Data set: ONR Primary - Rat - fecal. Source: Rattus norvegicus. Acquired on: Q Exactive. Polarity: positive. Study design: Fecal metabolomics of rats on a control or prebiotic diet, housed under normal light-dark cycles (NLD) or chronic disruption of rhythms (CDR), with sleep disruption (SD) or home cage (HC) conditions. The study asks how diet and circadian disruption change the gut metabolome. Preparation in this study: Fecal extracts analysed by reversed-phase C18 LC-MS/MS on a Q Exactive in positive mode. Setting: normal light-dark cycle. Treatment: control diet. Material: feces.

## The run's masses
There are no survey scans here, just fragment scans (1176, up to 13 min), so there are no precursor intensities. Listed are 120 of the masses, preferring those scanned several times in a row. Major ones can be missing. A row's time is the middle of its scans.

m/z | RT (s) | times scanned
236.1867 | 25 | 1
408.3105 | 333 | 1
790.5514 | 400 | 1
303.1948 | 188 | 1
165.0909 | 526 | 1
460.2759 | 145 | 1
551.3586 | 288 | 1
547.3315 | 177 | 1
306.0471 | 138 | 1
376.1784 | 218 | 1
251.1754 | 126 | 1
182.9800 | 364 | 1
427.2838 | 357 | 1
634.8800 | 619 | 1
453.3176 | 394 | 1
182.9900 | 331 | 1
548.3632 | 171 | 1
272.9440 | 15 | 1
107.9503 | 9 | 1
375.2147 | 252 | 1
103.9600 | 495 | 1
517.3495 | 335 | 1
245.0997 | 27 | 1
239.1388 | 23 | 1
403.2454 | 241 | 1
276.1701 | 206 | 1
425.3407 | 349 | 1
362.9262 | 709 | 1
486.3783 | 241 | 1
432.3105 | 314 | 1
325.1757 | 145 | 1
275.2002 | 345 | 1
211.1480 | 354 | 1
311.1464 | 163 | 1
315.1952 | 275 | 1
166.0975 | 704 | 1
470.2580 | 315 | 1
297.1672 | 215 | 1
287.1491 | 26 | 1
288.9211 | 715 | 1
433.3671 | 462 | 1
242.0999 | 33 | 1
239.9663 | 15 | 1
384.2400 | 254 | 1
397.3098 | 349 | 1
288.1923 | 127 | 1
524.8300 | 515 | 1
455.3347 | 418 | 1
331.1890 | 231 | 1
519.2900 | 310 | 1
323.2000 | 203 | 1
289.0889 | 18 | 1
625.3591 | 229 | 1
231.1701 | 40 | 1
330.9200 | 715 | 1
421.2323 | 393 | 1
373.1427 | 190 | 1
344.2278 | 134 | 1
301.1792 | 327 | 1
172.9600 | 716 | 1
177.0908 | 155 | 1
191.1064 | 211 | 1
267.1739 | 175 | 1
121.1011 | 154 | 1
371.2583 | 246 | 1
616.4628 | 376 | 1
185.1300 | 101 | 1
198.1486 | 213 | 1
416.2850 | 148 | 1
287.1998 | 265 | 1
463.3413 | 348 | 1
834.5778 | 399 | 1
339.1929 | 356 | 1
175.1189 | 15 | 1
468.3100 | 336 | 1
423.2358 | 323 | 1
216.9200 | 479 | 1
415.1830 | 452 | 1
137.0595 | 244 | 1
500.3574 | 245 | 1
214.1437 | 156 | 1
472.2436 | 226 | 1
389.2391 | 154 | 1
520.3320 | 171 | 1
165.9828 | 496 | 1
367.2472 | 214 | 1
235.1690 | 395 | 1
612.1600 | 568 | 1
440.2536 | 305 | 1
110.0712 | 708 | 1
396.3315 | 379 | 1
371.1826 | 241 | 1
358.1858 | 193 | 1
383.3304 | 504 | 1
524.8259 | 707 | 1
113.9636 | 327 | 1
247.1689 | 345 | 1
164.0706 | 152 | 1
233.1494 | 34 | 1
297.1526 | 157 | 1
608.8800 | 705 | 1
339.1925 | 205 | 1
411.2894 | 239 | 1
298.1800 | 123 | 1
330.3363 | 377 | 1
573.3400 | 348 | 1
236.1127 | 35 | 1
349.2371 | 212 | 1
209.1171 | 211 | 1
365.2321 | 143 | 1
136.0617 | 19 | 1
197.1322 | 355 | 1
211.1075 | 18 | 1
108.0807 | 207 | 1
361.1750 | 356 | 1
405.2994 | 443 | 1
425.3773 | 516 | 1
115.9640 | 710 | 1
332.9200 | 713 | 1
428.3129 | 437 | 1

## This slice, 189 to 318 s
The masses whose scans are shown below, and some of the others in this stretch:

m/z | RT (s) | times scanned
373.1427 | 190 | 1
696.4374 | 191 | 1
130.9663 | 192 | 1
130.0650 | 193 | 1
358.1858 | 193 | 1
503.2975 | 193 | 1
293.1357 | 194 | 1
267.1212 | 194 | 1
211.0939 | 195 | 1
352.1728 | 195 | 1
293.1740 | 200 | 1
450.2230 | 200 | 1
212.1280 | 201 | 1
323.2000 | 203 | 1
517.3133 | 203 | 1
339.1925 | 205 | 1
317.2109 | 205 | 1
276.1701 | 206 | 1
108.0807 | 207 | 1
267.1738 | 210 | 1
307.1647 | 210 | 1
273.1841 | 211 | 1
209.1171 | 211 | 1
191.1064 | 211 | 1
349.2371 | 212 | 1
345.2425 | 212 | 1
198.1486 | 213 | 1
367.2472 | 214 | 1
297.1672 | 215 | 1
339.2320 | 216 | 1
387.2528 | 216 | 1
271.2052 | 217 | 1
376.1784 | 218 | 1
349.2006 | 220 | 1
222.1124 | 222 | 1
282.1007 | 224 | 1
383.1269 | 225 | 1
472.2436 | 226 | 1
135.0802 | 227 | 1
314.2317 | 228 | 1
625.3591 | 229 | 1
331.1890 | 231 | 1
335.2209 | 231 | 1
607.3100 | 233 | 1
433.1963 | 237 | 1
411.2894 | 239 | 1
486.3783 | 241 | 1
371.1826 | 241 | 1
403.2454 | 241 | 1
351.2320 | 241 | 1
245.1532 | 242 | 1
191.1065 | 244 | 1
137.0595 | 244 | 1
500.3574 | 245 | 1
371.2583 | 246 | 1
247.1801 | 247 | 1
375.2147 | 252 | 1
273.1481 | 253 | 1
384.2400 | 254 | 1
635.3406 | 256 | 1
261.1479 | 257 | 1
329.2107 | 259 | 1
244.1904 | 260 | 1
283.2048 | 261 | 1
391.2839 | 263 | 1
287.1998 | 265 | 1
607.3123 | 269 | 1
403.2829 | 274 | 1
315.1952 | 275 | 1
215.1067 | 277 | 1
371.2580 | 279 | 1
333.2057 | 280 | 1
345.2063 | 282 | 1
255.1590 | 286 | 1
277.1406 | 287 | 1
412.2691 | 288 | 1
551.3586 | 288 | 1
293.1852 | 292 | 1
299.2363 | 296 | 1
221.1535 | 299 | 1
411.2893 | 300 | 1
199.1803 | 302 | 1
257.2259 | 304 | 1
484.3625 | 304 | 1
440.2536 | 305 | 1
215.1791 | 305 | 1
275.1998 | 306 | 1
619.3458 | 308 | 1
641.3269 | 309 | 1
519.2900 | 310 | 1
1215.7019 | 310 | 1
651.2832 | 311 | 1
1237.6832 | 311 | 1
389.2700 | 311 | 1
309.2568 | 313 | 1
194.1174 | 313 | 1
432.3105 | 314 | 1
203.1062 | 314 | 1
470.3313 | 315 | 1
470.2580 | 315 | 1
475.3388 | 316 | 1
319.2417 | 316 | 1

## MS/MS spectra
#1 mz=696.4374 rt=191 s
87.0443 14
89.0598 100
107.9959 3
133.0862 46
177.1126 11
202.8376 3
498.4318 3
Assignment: [M+NH4]+ of C30H62O16, probably HO-PEG15-OH, OCCOCCOCCOCCOCCOCCOCCOCCOCCOCCOCCOCCOCCOCCOCCO.
Possible structures for C30H62O16 [M+NH4]+ (probability):
  HO-PEG15-OH, OCCOCCOCCOCCOCCOCCOCCOCCOCCOCCOCCOCCOCCOCCOCCO (0.89)
  something else (0.11)
Fragment ions:
  177.1126 = C8H17O4+ from *CCOCCOCCOCCO
  133.0862 = C6H13O3+ from *CCOCCOCCO
  89.0598 = C4H9O2+ from *CCOCCO
  87.0443 = C4H7O2+

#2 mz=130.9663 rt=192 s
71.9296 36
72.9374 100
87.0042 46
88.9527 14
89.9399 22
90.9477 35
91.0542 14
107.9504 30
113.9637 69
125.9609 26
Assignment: Likely inorganic or metal-containing ion.

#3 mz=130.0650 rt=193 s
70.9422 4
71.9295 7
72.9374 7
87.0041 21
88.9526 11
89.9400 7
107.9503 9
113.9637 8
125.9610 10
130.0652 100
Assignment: Ion formula probably C9H8N+. This ion alone may not settle the call.

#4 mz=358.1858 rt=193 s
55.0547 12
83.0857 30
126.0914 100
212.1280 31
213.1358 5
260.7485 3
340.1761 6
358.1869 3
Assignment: Level 4: C17H28NO7+.
Fragment ions:
  358.1869 = C17H28NO7+ precursor
  340.1761 = C17H26NO6+ loss of H2O
  212.1280 = C11H18NO3+
  126.0914 = C7H12NO+
  83.0857 = C6H11+
  55.0547 = C4H7+

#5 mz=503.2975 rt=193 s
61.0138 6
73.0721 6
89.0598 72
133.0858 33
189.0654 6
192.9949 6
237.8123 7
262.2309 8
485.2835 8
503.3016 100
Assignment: By mass alone: 133.0858 C6H13O3+, 89.0598 C4H9O2+. Often a marker: 133.0858 (polyethylene glycol unit), 89.0598 (polyethylene glycol unit); isomers are possible. No confident formula. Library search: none.

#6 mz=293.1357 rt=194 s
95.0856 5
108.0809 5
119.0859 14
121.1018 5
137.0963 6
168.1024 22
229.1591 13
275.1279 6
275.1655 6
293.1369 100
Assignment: By mass alone: 137.0963 C9H13O+, 121.1018 C9H13+, 119.0859 C9H11+, 108.0809 C7H10N+, 95.0856 C7H11+. No confident formula. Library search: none.

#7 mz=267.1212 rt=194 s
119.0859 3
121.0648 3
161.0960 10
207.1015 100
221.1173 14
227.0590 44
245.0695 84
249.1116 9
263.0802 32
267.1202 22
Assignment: Ion formula probably C14H19O5+. A better scan would help confirm this. Much of the strong signal is not assigned to this ion.

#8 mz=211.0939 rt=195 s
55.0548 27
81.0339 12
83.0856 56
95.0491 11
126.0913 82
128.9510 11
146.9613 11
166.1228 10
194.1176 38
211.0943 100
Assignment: Ion formula probably C9H16NaO4+.

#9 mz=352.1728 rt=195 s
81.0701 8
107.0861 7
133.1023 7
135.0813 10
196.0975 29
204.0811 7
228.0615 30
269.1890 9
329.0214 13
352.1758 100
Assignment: By mass alone: 107.0861 C8H11+, 81.0701 C6H9+. No confident formula. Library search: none.

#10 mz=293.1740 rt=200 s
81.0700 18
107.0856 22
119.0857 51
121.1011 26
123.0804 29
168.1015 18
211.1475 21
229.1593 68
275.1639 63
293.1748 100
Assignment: Formula only (level 4): ion C17H25O4+; adduct uncertain.
Fragment ions:
  293.1748 = C17H25O4+ precursor
  275.1639 = C17H23O3+ loss of H2O
  229.1593 = C16H21O+ loss of CH2O2 + H2O
  211.1475 = C16H19+
  123.0804 = C8H11O+
  121.1011 = C9H13+
  119.0857 = C9H11+
  107.0856 = C8H11+
  81.0700 = C6H9+

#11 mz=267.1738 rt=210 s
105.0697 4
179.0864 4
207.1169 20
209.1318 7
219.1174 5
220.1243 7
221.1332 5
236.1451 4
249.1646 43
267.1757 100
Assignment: The ion is C19H23O+.
Fragment ions:
  267.1757 = C19H23O+ precursor
  249.1646 = C19H21+ loss of H2O
  221.1332 = C17H17+ loss of C2H6O
  220.1243 = C17H16+•
  219.1174 = C17H15+
  209.1318 = C16H17+ loss of C3H6O
  207.1169 = C16H15+ loss of C3H8O
  179.0864 = C14H11+ loss of C5H12O
  105.0697 = C8H9+

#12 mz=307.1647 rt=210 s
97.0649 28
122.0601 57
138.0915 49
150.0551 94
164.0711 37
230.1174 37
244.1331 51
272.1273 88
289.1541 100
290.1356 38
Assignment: The ion is C16H23N2O4+.
Fragment ions:
  289.1541 = C16H21N2O3+ loss of H2O
  272.1273 = C16H18NO3+ loss of H2O + NH3
  244.1331 = C15H18NO2+ loss of CH5NO2
  230.1174 = C14H16NO2+ loss of C2H7NO2
  164.0711 = C9H10NO2+
  150.0551 = C8H8NO2+
  138.0915 = C8H12NO+
  122.0601 = C7H8NO+
  97.0649 = C6H9O+

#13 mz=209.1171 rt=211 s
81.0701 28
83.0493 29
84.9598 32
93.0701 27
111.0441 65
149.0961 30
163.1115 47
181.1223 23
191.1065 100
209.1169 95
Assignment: The ion is C12H17O3+.
Fragment ions:
  209.1169 = C12H17O3+ precursor
  191.1065 = C12H15O2+ loss of H2O
  181.1223 = C11H17O2+ loss of CO
  163.1115 = C11H15O+ loss of CH2O2
  149.0961 = C10H13O+ loss of C2H4O2
  111.0441 = C6H7O2+ loss of C6H10O
  93.0701 = C7H9+
  83.0493 = C5H7O+
  81.0701 = C6H9+

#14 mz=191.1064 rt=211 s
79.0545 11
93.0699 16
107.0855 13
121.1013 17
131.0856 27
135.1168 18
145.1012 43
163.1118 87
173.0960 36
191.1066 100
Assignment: The ion is C12H15O2+.
Fragment ions:
  191.1066 = C12H15O2+ precursor
  173.0960 = C12H13O+ loss of H2O
  163.1118 = C11H15O+ loss of CO
  145.1012 = C11H13+ loss of CH2O2
  135.1168 = C10H15+ loss of C2O2
  131.0856 = C10H11+ loss of C2H4O2
  121.1013 = C9H13+ loss of C3H2O2
  107.0855 = C8H11+ loss of C4H4O2
  93.0699 = C7H9+ loss of C5H6O2
  79.0545 = C6H7+

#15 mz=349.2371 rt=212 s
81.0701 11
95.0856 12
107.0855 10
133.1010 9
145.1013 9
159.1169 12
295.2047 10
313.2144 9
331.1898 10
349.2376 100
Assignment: The ion is C21H33O4+.
Fragment ions:
  349.2376 = C21H33O4+ precursor
  295.2047 = C21H27O+ loss of 3 H2O
  159.1169 = C12H15+
  145.1013 = C11H13+
  133.1010 = C10H13+
  107.0855 = C8H11+
  95.0856 = C7H11+
  81.0701 = C6H9+

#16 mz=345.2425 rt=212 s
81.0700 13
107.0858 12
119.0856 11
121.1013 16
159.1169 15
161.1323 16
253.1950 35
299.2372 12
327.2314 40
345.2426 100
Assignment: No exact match. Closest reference: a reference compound, COC(=O)C1(C)CCCC2(C)C3CCC4CC3(CCC12)CC4C(=O)O ([M+H-H2O]+ 331.2268), shifted by +14.0157 (+CH2). (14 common, 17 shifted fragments) That gives C22H33O3+. The formula is firmer than the structure.
Fragment ions:
  345.2426 = C22H33O3+ precursor
  327.2314 = C22H31O2+ loss of H2O
  253.1950 = C19H25+ loss of C3H8O3
  161.1323 = C12H17+
  159.1169 = C12H15+
  121.1013 = C9H13+
  119.0856 = C9H11+
  107.0858 = C8H11+
  81.0700 = C6H9+

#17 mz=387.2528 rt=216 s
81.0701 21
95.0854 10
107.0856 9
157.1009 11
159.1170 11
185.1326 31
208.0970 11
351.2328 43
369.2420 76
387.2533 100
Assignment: Level 3: related to the [M+H-H2O]+ ion of Gitoxigenin, CC12CCC(O)CC1CCC1C2CCC2(C)C(C3=CC(=O)OC3)C(O)CC12O, with +CH2 (+14.0157 Da). 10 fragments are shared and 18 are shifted. Ion formula C24H35O4+. The link is tentative.
Fragment ions:
  387.2533 = C24H35O4+ precursor
  369.2420 = C24H33O3+ loss of H2O
  351.2328 = C24H31O2+ loss of 2 H2O
  185.1326 = C14H17+
  159.1170 = C12H15+
  157.1009 = C12H13+
  107.0856 = C8H11+
  95.0854 = C7H11+
  81.0701 = C6H9+

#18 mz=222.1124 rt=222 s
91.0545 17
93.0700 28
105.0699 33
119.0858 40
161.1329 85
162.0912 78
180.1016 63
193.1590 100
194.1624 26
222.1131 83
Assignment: Ion C12H16NO3+, likely [M+H]+ of C12H15NO3; structure open.
Fragment ions:
  222.1131 = C12H16NO3+ precursor
  180.1016 = C10H14NO2+ loss of C2H2O
  162.0912 = C10H12NO+ loss of C2H4O2
  119.0858 = C9H11+
  105.0699 = C8H9+
  93.0700 = C7H9+
  91.0545 = C7H7+

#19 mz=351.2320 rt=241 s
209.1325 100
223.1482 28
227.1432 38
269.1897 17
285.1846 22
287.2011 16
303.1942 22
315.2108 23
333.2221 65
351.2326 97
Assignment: Ion formula probably C24H31O2+.
Fragment ions:
  351.2326 = C24H31O2+ precursor
  333.2221 = C24H29O+ loss of H2O
  315.2108 = C24H27+ loss of 2 H2O
  287.2011 = C19H27O2+ loss of C5H4
  285.1846 = C19H25O2+ loss of C5H6
  269.1897 = C19H25O+ loss of C5H6O
  227.1432 = C16H19O+
  223.1482 = C17H19+
  209.1325 = C16H17+

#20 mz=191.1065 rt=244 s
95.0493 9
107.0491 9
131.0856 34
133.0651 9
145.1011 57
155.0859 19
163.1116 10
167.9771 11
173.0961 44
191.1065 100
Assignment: The ion is C12H15O2+.
Fragment ions:
  191.1065 = C12H15O2+ precursor
  173.0961 = C12H13O+ loss of H2O
  163.1116 = C11H15O+ loss of CO
  155.0859 = C12H11+ loss of 2 H2O
  145.1011 = C11H13+ loss of CH2O2
  133.0651 = C9H9O+ loss of C3H6O
  131.0856 = C10H11+ loss of C2H4O2
  107.0491 = C7H7O+ loss of C5H8O
  95.0493 = C6H7O+ loss of C6H8O

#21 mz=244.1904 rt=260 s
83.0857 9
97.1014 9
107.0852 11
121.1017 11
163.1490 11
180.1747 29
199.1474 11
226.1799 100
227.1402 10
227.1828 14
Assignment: Ion C13H26NO3+, likely [M+H]+ of C13H25NO3; structure open.
Fragment ions:
  226.1799 = C13H24NO2+ loss of H2O
  180.1747 = C12H22N+ loss of CH2O2 + H2O
  163.1490 = C12H19+
  121.1017 = C9H13+
  107.0852 = C8H11+
  97.1014 = C7H13+
  83.0857 = C6H11+

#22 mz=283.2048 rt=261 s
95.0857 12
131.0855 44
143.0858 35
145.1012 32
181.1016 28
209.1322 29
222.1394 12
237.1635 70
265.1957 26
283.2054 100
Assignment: The ion is C20H27O+.
Fragment ions:
  283.2054 = C20H27O+ precursor
  265.1957 = C20H25+ loss of H2O
  237.1635 = C18H21+ loss of C2H6O
  222.1394 = C17H18+•
  209.1322 = C16H17+ loss of C4H10O
  181.1016 = C14H13+
  145.1012 = C11H13+
  143.0858 = C11H11+
  131.0855 = C10H11+
  95.0857 = C7H11+

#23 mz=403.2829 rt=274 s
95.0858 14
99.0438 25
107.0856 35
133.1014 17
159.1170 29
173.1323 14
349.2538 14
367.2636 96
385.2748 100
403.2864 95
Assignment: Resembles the [M+H-H2O]+ spectrum of a known compound (CC(CCC(=O)O)C1CCC2C3CC(=O)C4CC(O)CCC4(C)C3CCC12C, m/z 373.2737); the precursor differs by +CH2O. (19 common, 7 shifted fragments) That gives C25H39O4+. The link is tentative.
Fragment ions:
  403.2864 = C25H39O4+ precursor
  385.2748 = C25H37O3+ loss of H2O
  367.2636 = C25H35O2+ loss of 2 H2O
  349.2538 = C25H33O+ loss of 3 H2O
  173.1323 = C13H17+
  159.1170 = C12H15+
  133.1014 = C10H13+
  107.0856 = C8H11+
  95.0858 = C7H11+

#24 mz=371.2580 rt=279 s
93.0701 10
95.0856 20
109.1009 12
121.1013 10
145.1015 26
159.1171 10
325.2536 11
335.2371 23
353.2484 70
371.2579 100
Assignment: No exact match. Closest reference: ChenoDeoxyCholic acid, CC(CCC(=O)O)C1CCC2C3C(O)CC4CC(O)CCC4(C)C3CCC12C ([M+H-H2O]+ 375.2894), shifted by -4.0313 (-H4). 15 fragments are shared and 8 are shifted. Ion formula C24H35O3+. Treat the relationship as a lead only.
Fragment ions:
  371.2579 = C24H35O3+ precursor
  353.2484 = C24H33O2+ loss of H2O
  335.2371 = C24H31O+ loss of 2 H2O
  159.1171 = C12H15+
  145.1015 = C11H13+
  121.1013 = C9H13+
  109.1009 = C8H13+
  95.0856 = C7H11+
  93.0701 = C7H9+

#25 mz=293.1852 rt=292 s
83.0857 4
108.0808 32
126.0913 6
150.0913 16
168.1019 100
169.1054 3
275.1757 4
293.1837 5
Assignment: The ion is C16H25N2O3+.
Fragment ions:
  293.1837 = C16H25N2O3+ precursor
  275.1757 = C16H23N2O2+ loss of H2O
  168.1019 = C9H14NO2+
  150.0913 = C9H12NO+
  126.0913 = C7H12NO+
  108.0808 = C7H10N+
  83.0857 = C6H11+

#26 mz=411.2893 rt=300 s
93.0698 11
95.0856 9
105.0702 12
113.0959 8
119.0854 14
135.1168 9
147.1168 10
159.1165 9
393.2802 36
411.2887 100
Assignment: The ion is C27H39O3+.
Fragment ions:
  411.2887 = C27H39O3+ precursor
  393.2802 = C27H37O2+ loss of H2O
  159.1165 = C12H15+
  147.1168 = C11H15+
  135.1168 = C10H15+
  119.0854 = C9H11+
  113.0959 = C7H13O+
  105.0702 = C8H9+
  95.0856 = C7H11+
  93.0698 = C7H9+

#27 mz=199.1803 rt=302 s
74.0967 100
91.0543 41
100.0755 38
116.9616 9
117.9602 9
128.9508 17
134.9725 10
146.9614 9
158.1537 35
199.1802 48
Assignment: The ion is C11H23N2O+.
Fragment ions:
  199.1802 = C11H23N2O+ precursor
  158.1537 = C9H20NO+ loss of C2H3N
  100.0755 = C5H10NO+ loss of C6H13N
  91.0543 = C7H7+
  74.0967 = C4H12N+

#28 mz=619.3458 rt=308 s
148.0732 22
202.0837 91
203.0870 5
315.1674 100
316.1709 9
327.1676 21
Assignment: [M+Na]+ of C33H48N4O6, probably Stercobilinogen, CCC1C(=O)NC(Cc2[nH]c(Cc3[nH]c(CC4NC(=O)C(C)C4CC)c(C)c3CCC(=O)O)c(CCC(=O)O)c2C)C1C.
Possible structures for C33H48N4O6 [M+Na]+ (probability):
  Stercobilinogen, CCC1C(=O)NC(Cc2[nH]c(Cc3[nH]c(CC4NC(=O)C(C)C4CC)c(C)c3CCC(=O)O)c(CCC(=O)O)c2C)C1C (0.77)
  something else (0.23)
Fragment ions:
  202.0837 = C10H13NNaO2+
  148.0732 = C7H11NNaO+

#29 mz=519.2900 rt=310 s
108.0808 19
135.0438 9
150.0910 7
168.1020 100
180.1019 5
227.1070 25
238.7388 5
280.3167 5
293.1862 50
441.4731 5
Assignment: By mass alone: 108.0808 C7H10N+. Ranked ion formulas (unconfirmed): C24H43N2O10+ 0.39. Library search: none.

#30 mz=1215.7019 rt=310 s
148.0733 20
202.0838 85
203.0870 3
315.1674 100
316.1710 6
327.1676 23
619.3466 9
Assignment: Appears at about the same time as scan 28, and together they fit one molecule, C33H48N4O6, as [M+Na]+ there and [2M+Na]+ here. So this ion is probably C66H96N8NaO12+.
Fragment ions:
  148.0733 = C7H11NNaO+

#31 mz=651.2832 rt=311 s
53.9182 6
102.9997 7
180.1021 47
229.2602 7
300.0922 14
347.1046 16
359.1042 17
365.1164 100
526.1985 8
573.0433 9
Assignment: Ranked ion formulas (unconfirmed): C40H40N2NaO5+ 0.36. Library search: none.

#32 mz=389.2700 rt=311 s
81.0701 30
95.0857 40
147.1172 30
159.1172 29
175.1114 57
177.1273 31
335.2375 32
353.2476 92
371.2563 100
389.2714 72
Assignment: By mass alone: 159.1172 C12H15+, 147.1172 C11H15+, 95.0857 C7H11+, 81.0701 C6H9+. No confident formula. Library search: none.

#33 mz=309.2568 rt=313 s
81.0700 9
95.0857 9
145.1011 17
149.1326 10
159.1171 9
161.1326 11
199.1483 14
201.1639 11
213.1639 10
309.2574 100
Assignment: Ion formula probably C23H33+. A better scan would help confirm this.
Fragment ions:
  309.2574 = C23H33+ precursor
  213.1639 = C16H21+ loss of C7H12
  201.1639 = C15H21+
  199.1483 = C15H19+
  161.1326 = C12H17+
  159.1171 = C12H15+
  149.1326 = C11H17+
  145.1011 = C11H13+
  95.0857 = C7H11+
  81.0700 = C6H9+

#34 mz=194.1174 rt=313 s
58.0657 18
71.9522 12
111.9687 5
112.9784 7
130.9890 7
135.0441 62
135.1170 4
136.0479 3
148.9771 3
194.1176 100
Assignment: Ion C11H16NO2+, likely [M]+ of C11H16NO2; structure open.
Possible structures for C11H16NO2 [M]+ (probability):
  (4-carboxyphenyl)methyl-trimethylazanium, C[N+](C)(C)Cc1ccc(C(=O)O)cc1 (0.48)
  (3-carboxyphenyl)methyl-trimethylazanium, C[N+](C)(C)Cc1cccc(C(=O)O)c1 (0.03)
  something else (0.49)
Fragment ions:
  194.1176 = C11H16NO2+ precursor
  135.1170 = C10H15+ loss of CHNO2
  135.0441 = C8H7O2+ loss of C3H9N
  58.0657 = C3H8N+

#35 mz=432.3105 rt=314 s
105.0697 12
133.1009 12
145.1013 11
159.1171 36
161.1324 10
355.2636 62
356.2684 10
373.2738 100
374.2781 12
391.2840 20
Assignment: The ion is C26H42NO4+. This ion alone may not settle the call.
Fragment ions:
  391.2840 = C24H39O4+ loss of C2H3N
  373.2738 = C24H37O3+ loss of C2H5NO
  355.2636 = C24H35O2+ loss of C2H7NO2
  161.1324 = C12H17+
  159.1171 = C12H15+
  145.1013 = C11H13+
  133.1009 = C10H13+
  105.0697 = C8H9+

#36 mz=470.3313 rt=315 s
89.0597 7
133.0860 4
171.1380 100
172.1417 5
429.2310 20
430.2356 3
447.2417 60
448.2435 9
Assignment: By mass alone: 171.1380 C10H19O2+, 89.0597 C4H9O2+. No confident formula. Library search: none.

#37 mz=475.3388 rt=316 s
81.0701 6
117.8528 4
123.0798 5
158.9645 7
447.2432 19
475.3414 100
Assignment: Ion formula probably C27H48NaO5+. This ion alone may not settle the call.

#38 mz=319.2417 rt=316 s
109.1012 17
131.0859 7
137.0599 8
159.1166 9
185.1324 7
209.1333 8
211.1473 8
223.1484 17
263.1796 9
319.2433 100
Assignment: Ion formula probably C24H31+.
Fragment ions:
  319.2433 = C24H31+ precursor
  263.1796 = C20H23+ loss of C4H8
  223.1484 = C17H19+ loss of C7H12
  211.1473 = C16H19+
  209.1333 = C16H17+
  185.1324 = C14H17+
  159.1166 = C12H15+
  131.0859 = C10H11+
  109.1012 = C8H13+

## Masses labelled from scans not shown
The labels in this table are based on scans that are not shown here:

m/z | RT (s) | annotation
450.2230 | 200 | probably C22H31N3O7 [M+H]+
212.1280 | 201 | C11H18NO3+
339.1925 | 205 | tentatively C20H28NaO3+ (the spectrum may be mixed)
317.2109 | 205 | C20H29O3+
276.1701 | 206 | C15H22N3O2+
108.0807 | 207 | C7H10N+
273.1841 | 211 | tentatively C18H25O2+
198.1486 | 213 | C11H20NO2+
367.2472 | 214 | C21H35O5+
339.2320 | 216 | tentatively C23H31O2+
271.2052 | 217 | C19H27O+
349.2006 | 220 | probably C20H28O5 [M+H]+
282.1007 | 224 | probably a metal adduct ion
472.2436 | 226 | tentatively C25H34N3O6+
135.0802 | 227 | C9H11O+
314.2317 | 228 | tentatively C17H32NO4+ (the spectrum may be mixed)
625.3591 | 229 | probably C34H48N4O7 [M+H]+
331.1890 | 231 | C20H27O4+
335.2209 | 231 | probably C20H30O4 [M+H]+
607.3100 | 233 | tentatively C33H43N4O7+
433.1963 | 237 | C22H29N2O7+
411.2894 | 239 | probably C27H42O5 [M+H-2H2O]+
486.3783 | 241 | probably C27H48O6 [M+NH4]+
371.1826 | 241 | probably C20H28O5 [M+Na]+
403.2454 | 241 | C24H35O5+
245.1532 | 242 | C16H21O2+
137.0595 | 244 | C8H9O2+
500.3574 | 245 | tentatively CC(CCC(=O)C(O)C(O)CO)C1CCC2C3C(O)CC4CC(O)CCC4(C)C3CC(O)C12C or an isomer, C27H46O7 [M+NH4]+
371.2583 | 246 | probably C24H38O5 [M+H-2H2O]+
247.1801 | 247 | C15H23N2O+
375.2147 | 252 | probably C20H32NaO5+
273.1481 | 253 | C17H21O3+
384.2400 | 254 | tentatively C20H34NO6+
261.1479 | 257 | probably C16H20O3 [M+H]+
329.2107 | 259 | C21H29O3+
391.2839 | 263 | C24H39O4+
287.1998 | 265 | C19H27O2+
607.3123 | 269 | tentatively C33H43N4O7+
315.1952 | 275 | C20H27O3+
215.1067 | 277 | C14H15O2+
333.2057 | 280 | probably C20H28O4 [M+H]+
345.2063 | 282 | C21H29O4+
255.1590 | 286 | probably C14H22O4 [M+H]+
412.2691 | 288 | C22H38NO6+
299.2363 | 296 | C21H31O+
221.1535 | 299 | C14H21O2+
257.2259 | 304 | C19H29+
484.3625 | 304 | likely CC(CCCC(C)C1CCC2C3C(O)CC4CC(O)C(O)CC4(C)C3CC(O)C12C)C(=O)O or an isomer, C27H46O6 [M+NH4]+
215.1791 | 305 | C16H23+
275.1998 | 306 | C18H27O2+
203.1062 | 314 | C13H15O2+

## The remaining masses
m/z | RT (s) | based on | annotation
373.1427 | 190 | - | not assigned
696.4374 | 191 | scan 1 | likely HO-PEG15-OH, C30H62O16 [M+NH4]+, usually a lab contaminant
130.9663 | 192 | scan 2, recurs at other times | probably an inorganic or metal-containing ion (perhaps background, or a peak's tail)
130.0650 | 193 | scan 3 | tentatively C9H8N+
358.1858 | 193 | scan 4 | C17H28NO7+
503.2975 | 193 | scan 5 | not assigned
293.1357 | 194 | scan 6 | not assigned
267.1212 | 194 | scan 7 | tentatively C14H19O5+ (the spectrum may be mixed)
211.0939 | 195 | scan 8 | tentatively C9H16NaO4+
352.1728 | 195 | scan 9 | not assigned
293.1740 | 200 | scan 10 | C17H25O4+
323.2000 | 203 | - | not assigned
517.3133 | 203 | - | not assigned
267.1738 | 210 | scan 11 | C19H23O+
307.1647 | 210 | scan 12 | C16H23N2O4+
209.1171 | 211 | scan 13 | C12H17O3+
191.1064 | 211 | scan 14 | C12H15O2+
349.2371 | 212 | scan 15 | C21H33O4+
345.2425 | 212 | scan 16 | C22H33O3+
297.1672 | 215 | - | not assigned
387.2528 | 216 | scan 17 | C24H35O4+
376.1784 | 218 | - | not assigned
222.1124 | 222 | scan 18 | probably C12H15NO3 [M+H]+
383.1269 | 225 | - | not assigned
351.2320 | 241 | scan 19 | tentatively C24H31O2+
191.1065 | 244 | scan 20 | C12H15O2+
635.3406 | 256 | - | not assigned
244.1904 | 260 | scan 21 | probably C13H25NO3 [M+H]+
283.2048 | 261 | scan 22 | C20H27O+
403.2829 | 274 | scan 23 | C25H39O4+
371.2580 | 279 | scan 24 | C24H35O3+
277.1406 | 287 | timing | probably [M+Na]+ of the molecule that gives 255.1590 (C14H22O4)
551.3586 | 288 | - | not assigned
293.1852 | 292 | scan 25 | C16H25N2O3+
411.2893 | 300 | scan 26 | C27H39O3+
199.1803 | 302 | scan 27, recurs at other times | C11H23N2O+ (perhaps background, or a peak's tail)
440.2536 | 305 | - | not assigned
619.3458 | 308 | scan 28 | likely Stercobilinogen, C33H48N4O6 [M+Na]+
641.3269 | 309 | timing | probably [M+2Na-H]+ of the molecule that gives 619.3458 (likely Stercobilinogen)
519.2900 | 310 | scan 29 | not assigned
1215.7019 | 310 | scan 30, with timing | probably [2M+Na]+ of the molecule that gives 619.3458 (likely Stercobilinogen)
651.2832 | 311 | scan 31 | not assigned
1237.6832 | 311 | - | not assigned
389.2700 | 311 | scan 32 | not assigned
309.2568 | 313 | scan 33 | tentatively C23H33+
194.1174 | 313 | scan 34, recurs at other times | probably C11H16NO2 [M]+ (perhaps background, or a peak's tail)
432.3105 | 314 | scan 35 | probably C26H42NO4+
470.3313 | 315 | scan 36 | not assigned
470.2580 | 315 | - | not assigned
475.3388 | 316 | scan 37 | tentatively C27H48NaO5+
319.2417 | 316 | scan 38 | tentatively C24H31+

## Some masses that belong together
- At 286 s, 2 masses probably come from one molecule, C14H22O4: 255.1590 [M+H]+ and 277.1406 [M+Na]+.
- At 308 s, 3 masses probably come from one molecule, likely Stercobilinogen (C33H48N4O6): 619.3458 [M+Na]+, 641.3269 [M+2Na-H]+ and 1215.7019 [2M+Na]+.